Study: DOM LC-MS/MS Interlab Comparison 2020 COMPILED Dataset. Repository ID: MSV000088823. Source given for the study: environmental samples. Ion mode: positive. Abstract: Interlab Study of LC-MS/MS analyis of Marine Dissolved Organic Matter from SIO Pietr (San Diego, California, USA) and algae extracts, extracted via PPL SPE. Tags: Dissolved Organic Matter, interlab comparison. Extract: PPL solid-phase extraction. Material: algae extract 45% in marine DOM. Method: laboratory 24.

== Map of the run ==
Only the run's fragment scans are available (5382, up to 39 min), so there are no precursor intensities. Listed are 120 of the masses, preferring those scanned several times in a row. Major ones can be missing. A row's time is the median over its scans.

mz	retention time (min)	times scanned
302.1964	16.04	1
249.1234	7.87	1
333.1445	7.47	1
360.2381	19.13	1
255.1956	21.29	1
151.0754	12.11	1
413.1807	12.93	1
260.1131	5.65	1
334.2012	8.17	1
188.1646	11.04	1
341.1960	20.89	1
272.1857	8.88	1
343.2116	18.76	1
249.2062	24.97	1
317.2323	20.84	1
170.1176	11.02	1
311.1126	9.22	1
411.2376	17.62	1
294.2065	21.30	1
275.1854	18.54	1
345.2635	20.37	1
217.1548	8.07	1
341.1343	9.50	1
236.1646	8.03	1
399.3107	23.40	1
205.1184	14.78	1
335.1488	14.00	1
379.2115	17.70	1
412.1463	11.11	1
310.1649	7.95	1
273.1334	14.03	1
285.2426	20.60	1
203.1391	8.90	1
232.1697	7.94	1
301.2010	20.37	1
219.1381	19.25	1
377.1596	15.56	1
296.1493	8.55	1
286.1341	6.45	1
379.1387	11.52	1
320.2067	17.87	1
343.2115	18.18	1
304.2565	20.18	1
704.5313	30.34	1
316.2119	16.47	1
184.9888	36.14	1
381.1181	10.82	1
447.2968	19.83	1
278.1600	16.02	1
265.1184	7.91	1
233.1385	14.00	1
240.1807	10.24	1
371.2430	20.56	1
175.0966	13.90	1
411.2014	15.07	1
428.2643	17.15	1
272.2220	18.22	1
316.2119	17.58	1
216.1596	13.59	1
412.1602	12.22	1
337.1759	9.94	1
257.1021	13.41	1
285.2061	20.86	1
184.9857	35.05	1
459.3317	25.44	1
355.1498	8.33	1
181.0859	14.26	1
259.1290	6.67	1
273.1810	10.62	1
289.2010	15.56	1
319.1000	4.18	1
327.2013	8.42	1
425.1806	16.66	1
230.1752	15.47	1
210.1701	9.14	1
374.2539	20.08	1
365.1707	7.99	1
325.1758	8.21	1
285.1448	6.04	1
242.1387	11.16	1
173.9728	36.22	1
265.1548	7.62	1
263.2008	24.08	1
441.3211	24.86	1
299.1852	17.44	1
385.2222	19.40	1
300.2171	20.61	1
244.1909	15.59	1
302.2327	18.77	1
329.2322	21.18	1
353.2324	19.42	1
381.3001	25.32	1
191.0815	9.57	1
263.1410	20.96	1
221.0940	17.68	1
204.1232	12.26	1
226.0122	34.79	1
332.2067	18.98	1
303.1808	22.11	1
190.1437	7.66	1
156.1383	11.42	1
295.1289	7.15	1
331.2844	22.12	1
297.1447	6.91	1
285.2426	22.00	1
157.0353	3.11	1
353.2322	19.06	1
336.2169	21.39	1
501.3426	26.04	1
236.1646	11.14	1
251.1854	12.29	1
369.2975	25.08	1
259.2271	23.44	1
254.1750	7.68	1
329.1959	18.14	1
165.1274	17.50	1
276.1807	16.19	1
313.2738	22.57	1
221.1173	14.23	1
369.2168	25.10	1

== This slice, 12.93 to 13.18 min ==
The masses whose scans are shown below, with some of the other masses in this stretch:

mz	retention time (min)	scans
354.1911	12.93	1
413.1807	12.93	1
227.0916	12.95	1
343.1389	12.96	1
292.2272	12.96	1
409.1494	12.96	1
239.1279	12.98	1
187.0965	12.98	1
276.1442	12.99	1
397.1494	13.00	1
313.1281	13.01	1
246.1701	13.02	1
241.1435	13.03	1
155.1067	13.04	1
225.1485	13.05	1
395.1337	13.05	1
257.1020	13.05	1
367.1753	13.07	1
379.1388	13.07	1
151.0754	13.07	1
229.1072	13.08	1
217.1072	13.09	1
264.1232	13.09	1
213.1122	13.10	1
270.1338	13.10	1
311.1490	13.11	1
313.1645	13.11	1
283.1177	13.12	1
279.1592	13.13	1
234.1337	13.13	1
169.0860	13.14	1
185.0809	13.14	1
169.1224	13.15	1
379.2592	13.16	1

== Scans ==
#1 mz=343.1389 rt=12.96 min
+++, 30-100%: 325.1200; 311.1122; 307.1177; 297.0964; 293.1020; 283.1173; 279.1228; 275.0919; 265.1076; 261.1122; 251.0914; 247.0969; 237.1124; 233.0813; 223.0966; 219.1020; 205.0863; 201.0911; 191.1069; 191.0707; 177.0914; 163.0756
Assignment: Ion C16H23O8+, likely [M+H]+ of C16H22O8; structure open. (p = 0.93).
Fragment ions: 311.1122 = C15H19O7+ loss of CH4O; 307.1177 = C16H19O6+ loss of 2 H2O; 297.0964 = C14H17O7+ loss of C2H6O; 293.1020 = C15H17O6+; 283.1173 = C14H19O6+ loss of C2H4O2; 279.1228 = C15H19O5+ loss of CH2O2 + H2O; 275.0919 = C15H15O5+; 265.1076 = C14H17O5+ loss of C2H6O3; 261.1122 = C15H17O4+; 251.0914 = C13H15O5+ loss of C3H8O3; 247.0969 = C14H15O4+; 237.1124 = C13H17O4+; 233.0813 = C13H13O4+; 223.0966 = C12H15O4+; 219.1020 = C13H15O3+; 205.0863 = C12H13O3+; 201.0911 = C13H13O2+; 191.1069 = C12H15O2+; 191.0707 = C11H11O3+; 177.0914 = C11H13O2+; 163.0756 = C10H11O2+

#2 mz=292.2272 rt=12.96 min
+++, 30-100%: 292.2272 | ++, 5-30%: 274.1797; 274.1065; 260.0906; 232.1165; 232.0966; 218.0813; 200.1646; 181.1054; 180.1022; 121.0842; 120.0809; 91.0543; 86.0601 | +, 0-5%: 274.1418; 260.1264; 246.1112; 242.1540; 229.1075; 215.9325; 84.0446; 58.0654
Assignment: Ion C18H30NO2+, likely [M+H]+ of C18H29NO2; structure open.

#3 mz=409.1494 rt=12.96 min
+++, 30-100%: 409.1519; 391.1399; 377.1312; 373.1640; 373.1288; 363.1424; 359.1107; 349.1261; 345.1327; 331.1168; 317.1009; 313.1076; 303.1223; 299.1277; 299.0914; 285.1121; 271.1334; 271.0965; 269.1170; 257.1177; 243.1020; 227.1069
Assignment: Ion C20H25O9+, likely [M+H]+ of C20H24O9; structure open. (p = 0.89).
Fragment ions: 409.1519 = C20H25O9+ precursor; 391.1399 = C20H23O8+ loss of H2O; 373.1288 = C20H21O7+ loss of 2 H2O; 345.1327 = C19H21O6+ loss of CH2O2 + H2O; 313.1076 = C18H17O5+; 303.1223 = C17H19O5+; 299.1277 = C18H19O4+; 299.0914 = C17H15O5+; 285.1121 = C17H17O4+; 271.1334 = C17H19O3+; 271.0965 = C16H15O4+; 269.1170 = C17H17O3+; 257.1177 = C16H17O3+; 243.1020 = C15H15O3+; 227.1069 = C15H15O2+

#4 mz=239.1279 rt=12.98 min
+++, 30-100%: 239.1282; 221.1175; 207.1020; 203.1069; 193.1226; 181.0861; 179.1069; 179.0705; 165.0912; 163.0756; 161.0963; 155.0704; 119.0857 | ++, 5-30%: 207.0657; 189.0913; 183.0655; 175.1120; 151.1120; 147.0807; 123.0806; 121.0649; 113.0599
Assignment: Composition C13H19O4+; not identified further. (p = 1.00).
Fragment ions: 239.1282 = C13H19O4+ precursor; 221.1175 = C13H17O3+ loss of H2O; 207.1020 = C12H15O3+ loss of CH4O; 203.1069 = C13H15O2+ loss of 2 H2O; 193.1226 = C12H17O2+ loss of CH2O2; 189.0913 = C12H13O2+; 183.0655 = C9H11O4+ loss of C4H8; 181.0861 = C10H13O3+ loss of C3H6O; 179.1069 = C11H15O2+ loss of C2H4O2; 179.0705 = C10H11O3+ loss of C3H8O; 175.1120 = C12H15O+ loss of CH2O2 + H2O; 165.0912 = C10H13O2+ loss of C3H6O2; 163.0756 = C10H11O2+ loss of C3H8O2; 161.0963 = C11H13O+ loss of C2H6O3; 155.0704 = C8H11O3+ loss of C5H8O; 151.1120 = C10H15O+ loss of C3H4O3; 147.0807 = C10H11O+ loss of C3H8O3; 123.0806 = C8H11O+; 121.0649 = C8H9O+; 119.0857 = C9H11+; 113.0599 = C6H9O2+

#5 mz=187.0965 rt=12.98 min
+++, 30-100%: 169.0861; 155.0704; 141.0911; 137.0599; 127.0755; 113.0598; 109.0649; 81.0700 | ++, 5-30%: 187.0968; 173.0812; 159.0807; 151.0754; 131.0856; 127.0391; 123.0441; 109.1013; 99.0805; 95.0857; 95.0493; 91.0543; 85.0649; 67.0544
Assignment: Ion C9H15O4+, likely [M+H]+ of C9H14O4; structure open. (p = 0.85).
Fragment ions: 187.0968 = C9H15O4+ precursor; 173.0812 = C8H13O4+ loss of CH2; 169.0861 = C9H13O3+ loss of H2O; 155.0704 = C8H11O3+ loss of CH4O; 151.0754 = C9H11O2+ loss of 2 H2O; 141.0911 = C8H13O2+ loss of CH2O2; 137.0599 = C8H9O2+; 127.0755 = C7H11O2+ loss of C2H4O2; 127.0391 = C6H7O3+ loss of C3H8O; 123.0441 = C7H7O2+; 113.0598 = C6H9O2+ loss of C3H6O2; 109.1013 = C8H13+ loss of CH2O4; 109.0649 = C7H9O+ loss of C2H6O3; 99.0805 = C6H11O+ loss of C3H4O3; 95.0857 = C7H11+ loss of C2H4O4; 95.0493 = C6H7O+ loss of C3H8O3; 91.0543 = C7H7+; 85.0649 = C5H9O+; 81.0700 = C6H9+; 67.0544 = C5H7+

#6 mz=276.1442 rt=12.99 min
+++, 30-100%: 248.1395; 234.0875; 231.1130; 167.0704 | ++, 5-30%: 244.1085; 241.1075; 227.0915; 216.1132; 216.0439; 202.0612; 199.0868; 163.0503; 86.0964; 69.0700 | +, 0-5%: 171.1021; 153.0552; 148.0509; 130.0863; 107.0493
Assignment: Losses from the precursor: H2O + NH3 to 241.1075. Low-mass fragments fit 86.0964 C5H12N+, 69.0700 C5H9+.

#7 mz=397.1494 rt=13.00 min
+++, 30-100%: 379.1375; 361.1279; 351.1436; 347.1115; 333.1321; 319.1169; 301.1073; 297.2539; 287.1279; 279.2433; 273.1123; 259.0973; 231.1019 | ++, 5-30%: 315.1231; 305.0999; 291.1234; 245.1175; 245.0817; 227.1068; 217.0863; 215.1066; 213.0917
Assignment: Ion C19H25O9+, likely [M+H]+ of C19H24O9; structure open. (p = 0.78).
Fragment ions: 361.1279 = C19H21O7+ loss of 2 H2O; 351.1436 = C18H23O7+ loss of CH2O2; 315.1231 = C18H19O5+; 301.1073 = C17H17O5+; 291.1234 = C16H19O5+; 287.1279 = C17H19O4+; 273.1123 = C16H17O4+; 259.0973 = C15H15O4+; 245.1175 = C15H17O3+; 245.0817 = C14H13O4+; 231.1019 = C14H15O3+; 227.1068 = C15H15O2+; 217.0863 = C13H13O3+; 215.1066 = C14H15O2+; 213.0917 = C14H13O2+

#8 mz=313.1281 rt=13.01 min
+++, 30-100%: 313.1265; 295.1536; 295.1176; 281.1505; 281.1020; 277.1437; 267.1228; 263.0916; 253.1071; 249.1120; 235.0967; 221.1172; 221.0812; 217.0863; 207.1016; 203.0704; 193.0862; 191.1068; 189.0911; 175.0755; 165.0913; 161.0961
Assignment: Losses from the precursor: H2O to 295.1176, CH4O to 281.1020, CH2O2 to 267.1228, C2H4O2 to 253.1071. Low-mass fragments fit 165.0913 C10H13O2+.

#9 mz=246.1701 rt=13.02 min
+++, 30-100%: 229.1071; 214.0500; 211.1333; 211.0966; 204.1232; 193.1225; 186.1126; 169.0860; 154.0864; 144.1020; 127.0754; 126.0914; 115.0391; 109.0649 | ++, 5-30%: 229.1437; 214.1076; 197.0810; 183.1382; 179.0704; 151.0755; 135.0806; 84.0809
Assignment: Composition C12H24NO4+; not identified further. (p = 1.00).
Fragment ions: 229.1437 = C12H21O4+ loss of NH3; 211.1333 = C12H19O3+ loss of H2O + NH3; 204.1232 = C9H18NO4+ loss of C3H6; 193.1225 = C12H17O2+ loss of 2 H2O + NH3; 186.1126 = C9H16NO3+ loss of C3H8O; 183.1382 = C11H19O2+ loss of CH5NO2; 169.0860 = C9H13O3+; 151.0755 = C9H11O2+; 135.0806 = C9H11O+; 127.0754 = C7H11O2+; 115.0391 = C5H7O3+; 109.0649 = C7H9O+

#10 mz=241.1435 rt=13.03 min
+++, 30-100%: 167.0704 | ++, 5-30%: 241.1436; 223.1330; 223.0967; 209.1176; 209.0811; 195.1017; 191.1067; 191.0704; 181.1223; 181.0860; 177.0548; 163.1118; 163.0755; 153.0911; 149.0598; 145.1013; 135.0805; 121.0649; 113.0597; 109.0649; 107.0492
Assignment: Ion C13H21O4+, likely [M+H]+ of C13H20O4; structure open. (p = 0.85).
Fragment ions: 241.1436 = C13H21O4+ precursor; 223.1330 = C13H19O3+ loss of H2O; 209.1176 = C12H17O3+ loss of CH4O; 195.1017 = C11H15O3+ loss of C2H6O; 191.1067 = C12H15O2+; 181.1223 = C11H17O2+ loss of C2H4O2; 181.0860 = C10H13O3+ loss of C3H8O; 167.0704 = C9H11O3+ loss of C4H10O; 163.1118 = C11H15O+ loss of C2H6O3; 163.0755 = C10H11O2+; 153.0911 = C9H13O2+ loss of C4H8O2; 145.1013 = C11H13+; 135.0805 = C9H11O+; 121.0649 = C8H9O+; 113.0597 = C6H9O2+; 109.0649 = C7H9O+; 107.0492 = C7H7O+

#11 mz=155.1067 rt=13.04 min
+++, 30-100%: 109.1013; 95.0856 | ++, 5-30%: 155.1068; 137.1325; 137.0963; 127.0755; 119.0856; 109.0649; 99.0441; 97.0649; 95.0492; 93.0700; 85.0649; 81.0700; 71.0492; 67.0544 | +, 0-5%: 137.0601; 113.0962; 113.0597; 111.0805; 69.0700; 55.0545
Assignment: Ion C9H15O2+, likely [M+H]+ of C9H14O2; structure open. (p = 0.82).
Chance of each structure for C9H14O2 [M+H]+: 5-pent-1-enyloxolan-2-one, CCCC=CC1CCC(=O)O1 18%; other 82%
Fragment ions: 155.1068 = C9H15O2+ precursor; 137.0963 = C9H13O+ loss of H2O; 127.0755 = C7H11O2+ loss of C2H4; 119.0856 = C9H11+ loss of 2 H2O; 113.0962 = C7H13O+ loss of C2H2O; 111.0805 = C7H11O+ loss of C2H4O; 109.1013 = C8H13+ loss of CH2O2; 109.0649 = C7H9O+ loss of C2H6O; 99.0441 = C5H7O2+ loss of C4H8; 97.0649 = C6H9O+ loss of C3H6O; 95.0856 = C7H11+ loss of C2H4O2; 95.0492 = C6H7O+ loss of C3H8O; 93.0700 = C7H9+ loss of C2H6O2; 85.0649 = C5H9O+ loss of C4H6O; 81.0700 = C6H9+ loss of C3H6O2; 71.0492 = C4H7O+ loss of C5H8O; 69.0700 = C5H9+ loss of C4H6O2; 67.0544 = C5H7+ loss of C4H8O2

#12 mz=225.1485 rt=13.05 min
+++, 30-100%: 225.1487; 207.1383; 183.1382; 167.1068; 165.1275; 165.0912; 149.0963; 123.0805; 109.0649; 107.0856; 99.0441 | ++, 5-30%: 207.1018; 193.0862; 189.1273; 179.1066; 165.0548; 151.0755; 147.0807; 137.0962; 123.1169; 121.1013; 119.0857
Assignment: Composition C13H21O3+; not identified further. (p = 1.00).
Fragment ions: 225.1487 = C13H21O3+ precursor; 207.1383 = C13H19O2+ loss of H2O; 189.1273 = C13H17O+ loss of 2 H2O; 183.1382 = C11H19O2+ loss of C2H2O; 179.1066 = C11H15O2+ loss of C2H6O; 167.1068 = C10H15O2+ loss of C3H6O; 165.1275 = C11H17O+ loss of C2H4O2; 165.0912 = C10H13O2+ loss of C3H8O; 151.0755 = C9H11O2+ loss of C4H10O; 149.0963 = C10H13O+ loss of C3H8O2; 147.0807 = C10H11O+; 137.0962 = C9H13O+ loss of C4H8O2; 123.1169 = C9H15+; 123.0805 = C8H11O+; 121.1013 = C9H13+; 119.0857 = C9H11+; 109.0649 = C7H9O+; 107.0856 = C8H11+; 99.0441 = C5H7O2+

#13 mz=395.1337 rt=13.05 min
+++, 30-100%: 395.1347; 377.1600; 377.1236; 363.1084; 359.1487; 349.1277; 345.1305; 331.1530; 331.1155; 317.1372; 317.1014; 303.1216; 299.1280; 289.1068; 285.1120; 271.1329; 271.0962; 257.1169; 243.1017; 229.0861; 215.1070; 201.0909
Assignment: Ion C19H23O9+, likely [M+H]+ of C19H22O9; structure open. (p = 0.83).
Fragment ions: 395.1347 = C19H23O9+ precursor; 377.1236 = C19H21O8+ loss of H2O; 363.1084 = C18H19O8+ loss of CH4O; 349.1277 = C18H21O7+ loss of CH2O2; 317.1014 = C17H17O6+ loss of C2H6O3; 299.1280 = C18H19O4+ loss of CH4O5; 289.1068 = C16H17O5+; 285.1120 = C17H17O4+; 271.1329 = C17H19O3+; 271.0962 = C16H15O4+; 257.1169 = C16H17O3+; 243.1017 = C15H15O3+; 229.0861 = C14H13O3+; 215.1070 = C14H15O2+; 201.0909 = C13H13O2+

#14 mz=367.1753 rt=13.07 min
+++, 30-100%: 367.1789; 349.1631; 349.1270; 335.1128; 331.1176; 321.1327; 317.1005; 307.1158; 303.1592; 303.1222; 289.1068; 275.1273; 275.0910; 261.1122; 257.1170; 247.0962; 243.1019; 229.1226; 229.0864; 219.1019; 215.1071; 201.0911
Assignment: Ion C19H27O7+, likely [M+H]+ of C19H26O7; structure open. (p = 0.87).
Fragment ions: 367.1789 = C19H27O7+ precursor; 321.1327 = C17H21O6+ loss of C2H6O; 303.1592 = C18H23O4+ loss of CH2O2 + H2O; 303.1222 = C17H19O5+; 289.1068 = C16H17O5+; 275.1273 = C16H19O4+ loss of C3H8O3; 261.1122 = C15H17O4+; 257.1170 = C16H17O3+; 247.0962 = C14H15O4+; 229.1226 = C15H17O2+; 219.1019 = C13H15O3+; 215.1071 = C14H15O2+; 201.0911 = C13H13O2+

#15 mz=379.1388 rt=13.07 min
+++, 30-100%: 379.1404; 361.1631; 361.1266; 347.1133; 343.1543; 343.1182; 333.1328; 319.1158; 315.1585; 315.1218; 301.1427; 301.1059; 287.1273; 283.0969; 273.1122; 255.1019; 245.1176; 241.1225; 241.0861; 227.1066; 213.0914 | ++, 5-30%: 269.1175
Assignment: Composition C19H23O8+; not identified further. (p = 0.99).
Fragment ions: 379.1404 = C19H23O8+ precursor; 347.1133 = C18H19O7+ loss of CH4O; 343.1182 = C19H19O6+ loss of 2 H2O; 333.1328 = C18H21O6+ loss of CH2O2; 287.1273 = C17H19O4+ loss of C2H4O4; 283.0969 = C17H15O4+; 273.1122 = C16H17O4+; 269.1175 = C17H17O3+; 255.1019 = C16H15O3+; 245.1176 = C15H17O3+; 241.1225 = C16H17O2+; 241.0861 = C15H13O3+; 227.1066 = C15H15O2+; 213.0914 = C14H13O2+

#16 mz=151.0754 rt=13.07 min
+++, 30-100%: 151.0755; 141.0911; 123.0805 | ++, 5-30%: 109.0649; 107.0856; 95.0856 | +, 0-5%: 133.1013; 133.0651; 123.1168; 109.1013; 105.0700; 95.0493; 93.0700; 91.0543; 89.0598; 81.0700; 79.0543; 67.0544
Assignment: Composition C9H11O2+; not identified further. (p = 1.00).
Fragment ions: 151.0755 = C9H11O2+ precursor; 123.0805 = C8H11O+ loss of CO; 109.0649 = C7H9O+ loss of C2H2O; 107.0856 = C8H11+ loss of CO2; 95.0856 = C7H11+ loss of C2O2; 67.0544 = C5H7+ loss of C4H4O2

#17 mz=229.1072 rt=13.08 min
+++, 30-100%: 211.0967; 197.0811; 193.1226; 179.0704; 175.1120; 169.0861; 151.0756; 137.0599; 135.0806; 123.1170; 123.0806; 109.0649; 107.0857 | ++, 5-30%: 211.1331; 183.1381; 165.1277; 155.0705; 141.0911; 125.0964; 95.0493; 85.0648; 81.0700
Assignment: Ion C11H17O5+, likely [M+H]+ of C11H16O5; structure open. (p = 0.87).
Fragment ions: 211.0967 = C11H15O4+ loss of H2O; 197.0811 = C10H13O4+ loss of CH4O; 179.0704 = C10H11O3+; 169.0861 = C9H13O3+ loss of C2H4O2; 155.0705 = C8H11O3+ loss of C3H6O2; 151.0756 = C9H11O2+ loss of C2H6O3; 141.0911 = C8H13O2+ loss of C3H4O3; 137.0599 = C8H9O2+ loss of C3H8O3; 135.0806 = C9H11O+ loss of C2H6O4; 125.0964 = C8H13O+; 123.1170 = C9H15+; 123.0806 = C8H11O+; 109.0649 = C7H9O+; 107.0857 = C8H11+; 95.0493 = C6H7O+; 85.0648 = C5H9O+; 81.0700 = C6H9+

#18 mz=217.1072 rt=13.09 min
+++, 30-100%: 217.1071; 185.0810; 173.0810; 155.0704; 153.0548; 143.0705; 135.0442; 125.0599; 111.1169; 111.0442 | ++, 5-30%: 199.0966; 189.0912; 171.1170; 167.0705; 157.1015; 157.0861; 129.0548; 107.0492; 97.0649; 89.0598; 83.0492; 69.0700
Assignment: Best ion formula, uncertain: C10H17O5+. (p = 0.81).
Fragment ions: 217.1071 = C10H17O5+ precursor; 199.0966 = C10H15O4+ loss of H2O; 185.0810 = C9H13O4+ loss of CH4O; 173.0810 = C8H13O4+ loss of C2H4O; 167.0705 = C9H11O3+; 157.0861 = C8H13O3+ loss of C2H4O2; 155.0704 = C8H11O3+ loss of C2H6O2; 153.0548 = C8H9O3+; 143.0705 = C7H11O3+ loss of C3H6O2; 135.0442 = C8H7O2+; 129.0548 = C6H9O3+ loss of C4H8O2; 125.0599 = C7H9O2+ loss of C3H8O3; 111.1169 = C8H15+; 111.0442 = C6H7O2+; 107.0492 = C7H7O+; 97.0649 = C6H9O+; 89.0598 = C4H9O2+; 83.0492 = C5H7O+; 69.0700 = C5H9+

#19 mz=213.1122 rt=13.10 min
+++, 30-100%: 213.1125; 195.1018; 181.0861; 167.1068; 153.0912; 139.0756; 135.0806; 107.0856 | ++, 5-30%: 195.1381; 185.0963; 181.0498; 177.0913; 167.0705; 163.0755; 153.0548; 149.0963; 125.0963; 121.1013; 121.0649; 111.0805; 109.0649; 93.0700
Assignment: Composition C11H17O4+; not identified further. (p = 1.00).
Fragment ions: 213.1125 = C11H17O4+ precursor; 195.1018 = C11H15O3+ loss of H2O; 181.0861 = C10H13O3+ loss of CH4O; 177.0913 = C11H13O2+ loss of 2 H2O; 167.1068 = C10H15O2+ loss of CH2O2; 167.0705 = C9H11O3+ loss of C2H6O; 163.0755 = C10H11O2+; 153.0912 = C9H13O2+ loss of C2H4O2; 153.0548 = C8H9O3+ loss of C3H8O; 149.0963 = C10H13O+ loss of CH2O2 + H2O; 139.0756 = C8H11O2+ loss of C3H6O2; 135.0806 = C9H11O+ loss of C2H6O3; 125.0963 = C8H13O+ loss of C3H4O3; 121.1013 = C9H13+ loss of C2H4O4; 121.0649 = C8H9O+ loss of C3H8O3; 111.0805 = C7H11O+; 109.0649 = C7H9O+; 107.0856 = C8H11+; 93.0700 = C7H9+

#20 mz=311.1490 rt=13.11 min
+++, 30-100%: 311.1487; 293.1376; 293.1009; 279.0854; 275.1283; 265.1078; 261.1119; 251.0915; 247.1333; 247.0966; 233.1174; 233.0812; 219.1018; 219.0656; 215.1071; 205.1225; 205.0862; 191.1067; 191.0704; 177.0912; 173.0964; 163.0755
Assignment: Ion C16H23O6+, likely [M+H]+ of C16H22O6; structure open. (p = 0.96).
Fragment ions: 311.1487 = C16H23O6+ precursor; 275.1283 = C16H19O4+ loss of 2 H2O; 265.1078 = C14H17O5+ loss of C2H6O; 261.1119 = C15H17O4+; 251.0915 = C13H15O5+ loss of C3H8O; 247.1333 = C15H19O3+ loss of CH2O2 + H2O; 247.0966 = C14H15O4+; 233.1174 = C14H17O3+ loss of C2H6O3; 233.0812 = C13H13O4+; 219.1018 = C13H15O3+ loss of C3H8O3; 215.1071 = C14H15O2+; 205.1225 = C13H17O2+; 205.0862 = C12H13O3+; 191.1067 = C12H15O2+; 191.0704 = C11H11O3+; 177.0912 = C11H13O2+; 173.0964 = C12H13O+; 163.0755 = C10H11O2+

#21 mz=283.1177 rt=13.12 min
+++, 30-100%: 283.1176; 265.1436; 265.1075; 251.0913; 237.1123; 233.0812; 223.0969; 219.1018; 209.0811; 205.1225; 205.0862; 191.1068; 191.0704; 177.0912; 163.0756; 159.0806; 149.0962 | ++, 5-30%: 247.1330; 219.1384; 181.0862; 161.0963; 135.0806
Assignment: Composition C14H19O6+; not identified further. (p = 1.00).
Fragment ions: 283.1176 = C14H19O6+ precursor; 265.1075 = C14H17O5+ loss of H2O; 251.0913 = C13H15O5+ loss of CH4O; 237.1123 = C13H17O4+ loss of CH2O2; 233.0812 = C13H13O4+; 223.0969 = C12H15O4+ loss of C2H4O2; 219.1018 = C13H15O3+ loss of CH2O2 + H2O; 209.0811 = C11H13O4+ loss of C3H6O2; 205.1225 = C13H17O2+ loss of CH2O4; 205.0862 = C12H13O3+ loss of C2H6O3; 191.1068 = C12H15O2+ loss of C2H4O4; 191.0704 = C11H11O3+ loss of C3H8O3; 181.0862 = C10H13O3+; 177.0912 = C11H13O2+; 163.0756 = C10H11O2+; 161.0963 = C11H13O+; 159.0806 = C11H11O+; 149.0962 = C10H13O+; 135.0806 = C9H11O+

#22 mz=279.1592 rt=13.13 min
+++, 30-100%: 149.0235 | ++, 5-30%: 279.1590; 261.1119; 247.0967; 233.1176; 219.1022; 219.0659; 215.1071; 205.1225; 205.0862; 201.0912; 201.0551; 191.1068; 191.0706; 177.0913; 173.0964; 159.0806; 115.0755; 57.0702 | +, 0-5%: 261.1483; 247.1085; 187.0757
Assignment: Ion C16H23O4+, likely [M+H]+ of C16H22O4; structure open. (p = 0.98).
Fragment ions: 279.1590 = C16H23O4+ precursor; 261.1483 = C16H21O3+ loss of H2O; 233.1176 = C14H17O3+ loss of C2H6O; 219.1022 = C13H15O3+ loss of C3H8O; 215.1071 = C14H15O2+; 205.1225 = C13H17O2+ loss of C3H6O2; 205.0862 = C12H13O3+ loss of C4H10O; 201.0912 = C13H13O2+; 191.1068 = C12H15O2+ loss of C4H8O2; 191.0706 = C11H11O3+ loss of C5H12O; 177.0913 = C11H13O2+; 173.0964 = C12H13O+; 159.0806 = C11H11O+; 149.0235 = C8H5O3+; 115.0755 = C6H11O2+; 57.0702 = C4H9+

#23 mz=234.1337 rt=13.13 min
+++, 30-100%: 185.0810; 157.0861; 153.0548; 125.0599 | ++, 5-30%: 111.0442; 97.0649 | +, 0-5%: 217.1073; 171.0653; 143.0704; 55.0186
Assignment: Ion C10H20NO5+, likely [M+NH4]+ of C10H16O5; structure open. (p = 0.99).
Chance of each structure for C10H16O5 [M+NH4]+: dimethyl 3-acetylhexanedioate, COC(=O)CCC(CC(=O)OC)C(C)=O 7%; dimethyl 4-oxooctanedioate, COC(=O)CCCC(=O)CCC(=O)OC 4%; other 89%
Fragment ions: 185.0810 = C9H13O4+; 157.0861 = C8H13O3+ loss of C2H7NO2; 153.0548 = C8H9O3+; 125.0599 = C7H9O2+; 111.0442 = C6H7O2+; 97.0649 = C6H9O+

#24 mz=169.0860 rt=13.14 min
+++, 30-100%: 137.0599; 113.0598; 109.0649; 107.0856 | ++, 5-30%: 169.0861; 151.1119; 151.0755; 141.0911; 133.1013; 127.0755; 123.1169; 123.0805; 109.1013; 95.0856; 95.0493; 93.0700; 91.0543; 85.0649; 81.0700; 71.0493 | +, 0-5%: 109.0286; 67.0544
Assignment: Composition C9H13O3+; not identified further. (p = 1.00).
Fragment ions: 169.0861 = C9H13O3+ precursor; 151.0755 = C9H11O2+ loss of H2O; 141.0911 = C8H13O2+ loss of CO; 137.0599 = C8H9O2+ loss of CH4O; 127.0755 = C7H11O2+ loss of C2H2O; 123.0805 = C8H11O+ loss of CH2O2; 113.0598 = C6H9O2+ loss of C3H4O; 109.0649 = C7H9O+ loss of C2H4O2; 109.0286 = C6H5O2+ loss of C3H8O; 107.0856 = C8H11+ loss of CH2O3; 95.0856 = C7H11+ loss of C2H2O3; 95.0493 = C6H7O+ loss of C3H6O2; 93.0700 = C7H9+ loss of C2H4O3; 91.0543 = C7H7+ loss of C2H6O3; 85.0649 = C5H9O+ loss of C4H4O2; 81.0700 = C6H9+ loss of C3H4O3; 71.0493 = C4H7O+ loss of C5H6O2; 67.0544 = C5H7+

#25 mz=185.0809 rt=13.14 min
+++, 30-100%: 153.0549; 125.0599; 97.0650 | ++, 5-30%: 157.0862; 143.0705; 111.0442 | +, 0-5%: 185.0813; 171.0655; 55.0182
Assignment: Composition C9H13O4+; not identified further. (p = 1.00).
Fragment ions: 185.0813 = C9H13O4+ precursor; 157.0862 = C8H13O3+ loss of CO; 153.0549 = C8H9O3+ loss of CH4O; 143.0705 = C7H11O3+ loss of C2H2O; 125.0599 = C7H9O2+ loss of C2H4O2; 111.0442 = C6H7O2+ loss of C3H6O2; 97.0650 = C6H9O+ loss of C3H4O3

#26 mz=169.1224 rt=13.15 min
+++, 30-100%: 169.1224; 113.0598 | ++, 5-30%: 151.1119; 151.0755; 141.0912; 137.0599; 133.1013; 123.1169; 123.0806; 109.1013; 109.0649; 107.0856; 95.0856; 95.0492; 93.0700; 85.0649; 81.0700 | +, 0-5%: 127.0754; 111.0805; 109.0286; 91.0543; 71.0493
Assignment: Ion C10H17O2+, likely [M+H]+ of C10H16O2; structure open. (p = 0.87).
Fragment ions: 169.1224 = C10H17O2+ precursor; 151.1119 = C10H15O+ loss of H2O; 141.0912 = C8H13O2+ loss of C2H4; 133.1013 = C10H13+ loss of 2 H2O; 127.0754 = C7H11O2+ loss of C3H6; 123.1169 = C9H15+ loss of CH2O2; 123.0806 = C8H11O+ loss of C2H6O; 113.0598 = C6H9O2+ loss of C4H8; 109.1013 = C8H13+ loss of C2H4O2; 109.0649 = C7H9O+ loss of C3H8O; 107.0856 = C8H11+ loss of C2H6O2; 95.0856 = C7H11+ loss of C3H6O2; 95.0492 = C6H7O+ loss of C4H10O; 93.0700 = C7H9+ loss of C3H8O2; 91.0543 = C7H7+; 85.0649 = C5H9O+ loss of C5H8O; 81.0700 = C6H9+ loss of C4H8O2; 71.0493 = C4H7O+ loss of C6H10O

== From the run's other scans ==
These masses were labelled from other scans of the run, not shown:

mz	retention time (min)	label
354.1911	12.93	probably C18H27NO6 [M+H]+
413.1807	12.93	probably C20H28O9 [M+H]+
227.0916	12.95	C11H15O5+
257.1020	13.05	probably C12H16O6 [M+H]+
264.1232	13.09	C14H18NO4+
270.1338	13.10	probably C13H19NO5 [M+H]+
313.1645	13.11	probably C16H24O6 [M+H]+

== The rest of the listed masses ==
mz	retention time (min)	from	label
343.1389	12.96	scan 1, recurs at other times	probably C16H22O8 [M+H]+ (perhaps background, or a peak's tail)
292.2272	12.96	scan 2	probably C18H29NO2 [M+H]+
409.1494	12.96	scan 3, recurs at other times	probably C20H24O9 [M+H]+ (perhaps background, or a peak's tail)
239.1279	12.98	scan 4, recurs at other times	C13H19O4+ (perhaps background, or a peak's tail)
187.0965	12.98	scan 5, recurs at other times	probably C9H14O4 [M+H]+ (perhaps background, or a peak's tail)
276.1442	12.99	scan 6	unknown
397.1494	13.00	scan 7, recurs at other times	probably C19H24O9 [M+H]+ (perhaps background, or a peak's tail)
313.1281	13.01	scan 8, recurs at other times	unknown (perhaps background, or a peak's tail)
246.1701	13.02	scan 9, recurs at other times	C12H24NO4+ (perhaps background, or a peak's tail)
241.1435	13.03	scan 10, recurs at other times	probably C13H20O4 [M+H]+ (perhaps background, or a peak's tail)
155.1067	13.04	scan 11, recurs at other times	probably C9H14O2 [M+H]+ (perhaps background, or a peak's tail)
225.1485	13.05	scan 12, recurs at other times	C13H21O3+ (perhaps background, or a peak's tail)
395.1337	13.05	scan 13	probably C19H22O9 [M+H]+
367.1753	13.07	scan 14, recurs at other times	probably C19H26O7 [M+H]+ (perhaps background, or a peak's tail)
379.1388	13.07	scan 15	C19H23O8+
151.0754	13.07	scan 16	C9H11O2+
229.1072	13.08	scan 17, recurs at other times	probably C11H16O5 [M+H]+ (perhaps background, or a peak's tail)
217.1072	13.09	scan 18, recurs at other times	tentatively C10H17O5+ (perhaps background, or a peak's tail)
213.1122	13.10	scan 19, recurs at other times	C11H17O4+ (perhaps background, or a peak's tail)
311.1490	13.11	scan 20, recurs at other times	probably C16H22O6 [M+H]+ (perhaps background, or a peak's tail)
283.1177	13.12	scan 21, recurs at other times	C14H19O6+ (perhaps background, or a peak's tail)
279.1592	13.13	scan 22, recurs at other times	probably C16H22O4 [M+H]+ (perhaps background, or a peak's tail)
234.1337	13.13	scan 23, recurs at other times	probably C10H16O5 [M+NH4]+ (perhaps background, or a peak's tail)
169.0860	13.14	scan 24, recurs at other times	C9H13O3+ (perhaps background, or a peak's tail)
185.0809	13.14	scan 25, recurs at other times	C9H13O4+ (perhaps background, or a peak's tail)
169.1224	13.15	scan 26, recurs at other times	probably C10H16O2 [M+H]+ (perhaps background, or a peak's tail)
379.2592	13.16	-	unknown